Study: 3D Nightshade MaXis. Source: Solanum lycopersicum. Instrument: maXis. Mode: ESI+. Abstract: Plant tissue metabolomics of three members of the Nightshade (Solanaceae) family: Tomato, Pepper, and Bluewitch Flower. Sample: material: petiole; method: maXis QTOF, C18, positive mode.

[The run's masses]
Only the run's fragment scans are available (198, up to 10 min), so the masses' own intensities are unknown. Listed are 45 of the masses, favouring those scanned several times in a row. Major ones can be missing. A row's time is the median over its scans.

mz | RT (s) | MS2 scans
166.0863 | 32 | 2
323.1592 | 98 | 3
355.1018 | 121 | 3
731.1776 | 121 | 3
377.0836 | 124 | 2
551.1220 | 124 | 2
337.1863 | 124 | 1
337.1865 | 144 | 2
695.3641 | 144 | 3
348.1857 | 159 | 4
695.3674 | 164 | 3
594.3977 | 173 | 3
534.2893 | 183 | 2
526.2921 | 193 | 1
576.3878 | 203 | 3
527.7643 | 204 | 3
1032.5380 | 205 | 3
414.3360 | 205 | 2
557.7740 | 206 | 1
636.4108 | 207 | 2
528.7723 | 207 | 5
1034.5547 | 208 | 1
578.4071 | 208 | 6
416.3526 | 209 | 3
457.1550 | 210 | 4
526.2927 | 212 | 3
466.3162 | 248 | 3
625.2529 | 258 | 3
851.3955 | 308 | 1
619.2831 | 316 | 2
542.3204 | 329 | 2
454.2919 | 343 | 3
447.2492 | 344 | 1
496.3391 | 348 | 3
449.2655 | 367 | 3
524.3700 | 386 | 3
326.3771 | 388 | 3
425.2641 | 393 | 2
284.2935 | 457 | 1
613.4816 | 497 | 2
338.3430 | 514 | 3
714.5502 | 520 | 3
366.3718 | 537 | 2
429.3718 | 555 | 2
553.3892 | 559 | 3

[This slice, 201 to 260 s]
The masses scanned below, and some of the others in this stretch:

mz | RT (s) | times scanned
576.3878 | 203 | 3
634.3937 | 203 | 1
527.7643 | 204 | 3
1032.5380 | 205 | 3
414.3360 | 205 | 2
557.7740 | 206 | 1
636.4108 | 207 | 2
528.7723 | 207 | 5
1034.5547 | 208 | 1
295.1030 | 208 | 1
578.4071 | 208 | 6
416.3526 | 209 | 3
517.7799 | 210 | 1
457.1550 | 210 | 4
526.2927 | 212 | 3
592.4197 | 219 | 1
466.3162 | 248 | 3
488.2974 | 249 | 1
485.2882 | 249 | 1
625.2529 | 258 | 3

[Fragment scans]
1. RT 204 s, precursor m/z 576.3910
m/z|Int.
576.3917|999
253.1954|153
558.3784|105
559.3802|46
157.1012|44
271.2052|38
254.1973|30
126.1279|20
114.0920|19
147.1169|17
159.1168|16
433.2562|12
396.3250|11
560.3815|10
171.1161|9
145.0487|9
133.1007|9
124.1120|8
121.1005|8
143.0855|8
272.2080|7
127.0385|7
[M+H]+ of C33H53NO7; a weak lead is 3beta-{O-glucopyranosyloxy}-22alphaN-spirosol-5-ene, CC1CCC2(NC1)OC1CC3C4CC=C5CC(OC6OC(CO)C(O)C(O)C6O)CCC5(C)C4CCC3(C)C1C2C or something close to it. Confidence 0.51.
Fragment ions: 114.0920 C6H12NO+; 121.1005 C9H13+; 124.1120 C8H14N+; 126.1279 C8H16N+; 127.0385 C6H7O3+; 133.1007 C10H13+; 143.0855 C11H11+; 145.0487 C6H9O4+; 147.1169 C11H15+; 157.1012 C12H13+; 159.1168 C12H15+; 171.1161 C13H15+; 253.1954 C19H25+; 271.2052 C19H27O+; 396.3250 C27H42NO+ (C6H12O6 lost); 433.2562 C25H37O6+ (C8H17NO lost); 558.3784 C33H52NO6+ (H2O lost); 576.3917 precursor

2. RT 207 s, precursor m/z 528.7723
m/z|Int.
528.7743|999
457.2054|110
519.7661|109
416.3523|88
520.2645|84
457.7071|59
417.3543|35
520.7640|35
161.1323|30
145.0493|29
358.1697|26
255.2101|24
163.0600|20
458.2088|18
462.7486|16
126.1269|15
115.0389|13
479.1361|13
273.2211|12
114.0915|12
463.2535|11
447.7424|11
By mass alone: 161.1323 C12H17+, 126.1269 C8H16N+, 115.0389 C5H7O3+.

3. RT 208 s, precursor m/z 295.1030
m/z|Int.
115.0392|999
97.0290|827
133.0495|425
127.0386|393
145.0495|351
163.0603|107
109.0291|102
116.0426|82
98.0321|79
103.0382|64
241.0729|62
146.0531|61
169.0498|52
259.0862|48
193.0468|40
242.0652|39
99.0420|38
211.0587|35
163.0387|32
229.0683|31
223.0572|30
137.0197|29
C11H19O9+; most likely C11H18O9 as [M+H]+. No structure assigned. Confidence 0.82.
Fragment ions: 97.0290 C5H5O2+ (C6H14O7 lost); 103.0382 C4H7O3+ (C7H12O6 lost); 109.0291 C6H5O2+; 115.0392 C5H7O3+ (C6H12O6 lost); 127.0386 C6H7O3+ (C5H12O6 lost); 133.0495 C5H9O4+ (C6H10O5 lost); 145.0495 C6H9O4+ (C5H10O5 lost); 163.0603 C6H11O5+ (C5H8O4 lost); 169.0498 C8H9O4+
Structure candidates for C11H20O10 [M+H-H2O]+, most likely first: 12% Vicianose, OC1COC(OCC2OC(O)C(O)C(O)C2O)C(O)C1O; 88% none of these

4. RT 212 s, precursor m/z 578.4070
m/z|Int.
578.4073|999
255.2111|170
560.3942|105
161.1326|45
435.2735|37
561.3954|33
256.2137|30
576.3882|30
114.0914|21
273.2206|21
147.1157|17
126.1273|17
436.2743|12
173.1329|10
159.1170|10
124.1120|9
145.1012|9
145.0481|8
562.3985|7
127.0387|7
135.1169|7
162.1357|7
C33H56NO7+; most likely C33H55NO7 as [M+H]+. No structure assigned. Confidence 0.82. Class: Steroids and steroid derivatives. A better scan would help confirm this.
Fragment ions: 114.0914 C6H12NO+; 124.1120 C8H14N+; 126.1273 C8H16N+; 127.0387 C6H7O3+; 145.1012 C11H13+; 147.1157 C11H15+; 159.1170 C12H15+; 161.1326 C12H17+; 173.1329 C13H17+; 255.2111 C19H27+; 273.2206 C19H29O+; 435.2735 C25H39O6+ (C8H17NO lost); 560.3942 C33H54NO6+ (H2O lost); 578.4073 precursor
Structure candidates for C33H55NO7 [M+H]+, most likely first: 45% CC1CCC2(NC1)OC1CC3C4CCC5CC(OC6OC(CO)C(O)C(O)C6O)CCC5(C)C4CCC3(C)C1C2C; 55% none of these

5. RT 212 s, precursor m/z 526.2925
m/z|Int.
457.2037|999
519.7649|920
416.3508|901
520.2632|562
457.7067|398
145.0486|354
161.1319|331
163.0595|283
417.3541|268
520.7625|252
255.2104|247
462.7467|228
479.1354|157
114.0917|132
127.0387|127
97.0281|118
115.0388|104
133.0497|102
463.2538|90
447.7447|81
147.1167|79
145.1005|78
By mass alone: 147.1167 C11H15+, 115.0388 C5H7O3+.

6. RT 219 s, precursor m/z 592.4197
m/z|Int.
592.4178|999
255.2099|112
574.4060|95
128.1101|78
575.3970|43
C34H58NO7+; most likely C34H57NO7 as [M+H]+. No structure assigned. Confidence 0.80. Class: Steroids and steroid derivatives.
Fragment ions: 255.2099 C19H27+; 574.4060 C34H56NO6+ (H2O lost); 575.3970 C34H55O7+ (NH3 lost); 592.4178 precursor

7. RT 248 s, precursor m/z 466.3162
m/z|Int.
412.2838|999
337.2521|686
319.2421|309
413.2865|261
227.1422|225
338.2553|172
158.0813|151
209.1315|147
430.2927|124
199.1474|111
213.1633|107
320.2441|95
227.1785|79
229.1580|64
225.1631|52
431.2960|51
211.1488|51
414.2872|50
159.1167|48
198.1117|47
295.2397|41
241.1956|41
C26H43NO6, seen as [M+H]+. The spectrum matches glycocholic acid, CC(CCC(=O)NCC(=O)O)C1CCC2C3C(O)CC4CC(O)CCC4(C)C3CC(O)C12C (MSI level 2). Compound class: Lipids and lipid-like molecules > Steroids and steroid derivatives.
Fragment ions: 158.0813 C7H12NO3+ from *C(C)CCC(=O)NCC(=O)O; 159.1167 C12H15+; 198.1117 C10H16NO3+; 199.1474 C15H19+; 209.1315 C16H17+; 211.1488 C16H19+; 213.1633 C16H21+; 225.1631 C17H21+; 227.1422 C16H19O+; 227.1785 C17H23+; 229.1580 C16H21O+; 241.1956 C18H25+; 319.2421 C24H31+; 337.2521 C24H33O+; 412.2838 C26H38NO3+ (3 H2O lost); 430.2927 C26H40NO4+ (2 H2O lost)

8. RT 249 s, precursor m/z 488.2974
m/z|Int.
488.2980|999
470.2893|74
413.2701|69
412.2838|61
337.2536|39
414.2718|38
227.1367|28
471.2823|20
Appears at about the same time as scan 7, and together they fit one molecule, C26H43NO6, as [M+H]+ there and [M+Na]+ here. Tentatively glycocholic acid, CC(CCC(=O)NCC(=O)O)C1CCC2C3C(O)CC4CC(O)CCC4(C)C3CC(O)C12C (C26H43NO6, [M+Na]+). Confidence 0.58. Class: Steroids and steroid derivatives.
Fragment ions: 337.2536 C24H33O+; 413.2701 C26H37O4+; 470.2893 C26H41NNaO5+ (H2O lost); 488.2980 precursor
Structure candidates for C26H43NO6 [M+Na]+, most likely first: 58% glycocholic acid, CC(CCC(=O)NCC(=O)O)C1CCC2C3C(O)CC4CC(O)CCC4(C)C3CC(O)C12C; 4% CC(CCC(=O)NCC(=O)O)C1CCC2C3CC(O)C4CC(O)CCC4(C)C3CC(O)C12C; 38% none of these

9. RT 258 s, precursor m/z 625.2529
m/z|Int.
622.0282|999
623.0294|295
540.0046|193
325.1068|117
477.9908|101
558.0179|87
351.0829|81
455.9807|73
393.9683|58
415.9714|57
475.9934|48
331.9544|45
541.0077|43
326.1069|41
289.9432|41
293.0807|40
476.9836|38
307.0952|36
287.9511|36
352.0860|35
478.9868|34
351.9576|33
Best ion formula, uncertain: C36H37N2O8+. Some main peaks are unassigned, so the spectrum may be mixed.

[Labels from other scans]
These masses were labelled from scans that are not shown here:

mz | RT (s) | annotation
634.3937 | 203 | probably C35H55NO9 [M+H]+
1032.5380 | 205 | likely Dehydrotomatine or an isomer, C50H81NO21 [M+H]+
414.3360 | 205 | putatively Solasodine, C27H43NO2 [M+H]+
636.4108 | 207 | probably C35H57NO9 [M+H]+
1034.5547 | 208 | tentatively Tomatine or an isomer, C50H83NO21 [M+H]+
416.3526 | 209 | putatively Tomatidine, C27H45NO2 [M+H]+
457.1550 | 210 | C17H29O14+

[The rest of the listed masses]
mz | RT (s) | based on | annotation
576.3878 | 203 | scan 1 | tentatively 3beta-{O-glucopyranosyloxy}-22alphaN-spirosol-5-ene or an isomer, C33H53NO7 [M+H]+
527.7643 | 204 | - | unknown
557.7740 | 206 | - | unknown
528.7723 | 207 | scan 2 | unknown
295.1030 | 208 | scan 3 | probably C11H18O9 [M+H]+
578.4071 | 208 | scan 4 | probably C33H55NO7 [M+H]+
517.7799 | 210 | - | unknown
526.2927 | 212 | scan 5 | unknown
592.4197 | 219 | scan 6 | probably C34H57NO7 [M+H]+
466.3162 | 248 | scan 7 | putatively glycocholic acid, C26H43NO6 [M+H]+
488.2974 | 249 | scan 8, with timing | probably [M+Na]+ of the molecule that gives 466.3162 (putatively glycocholic acid)
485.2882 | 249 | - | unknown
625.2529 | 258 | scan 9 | tentatively C36H37N2O8+ (the spectrum may be mixed)

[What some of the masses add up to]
- At 248 s, 2 masses probably come from one molecule, putatively glycocholic acid (C26H43NO6): 466.3162 [M+H]+ and 488.2974 [M+Na]+.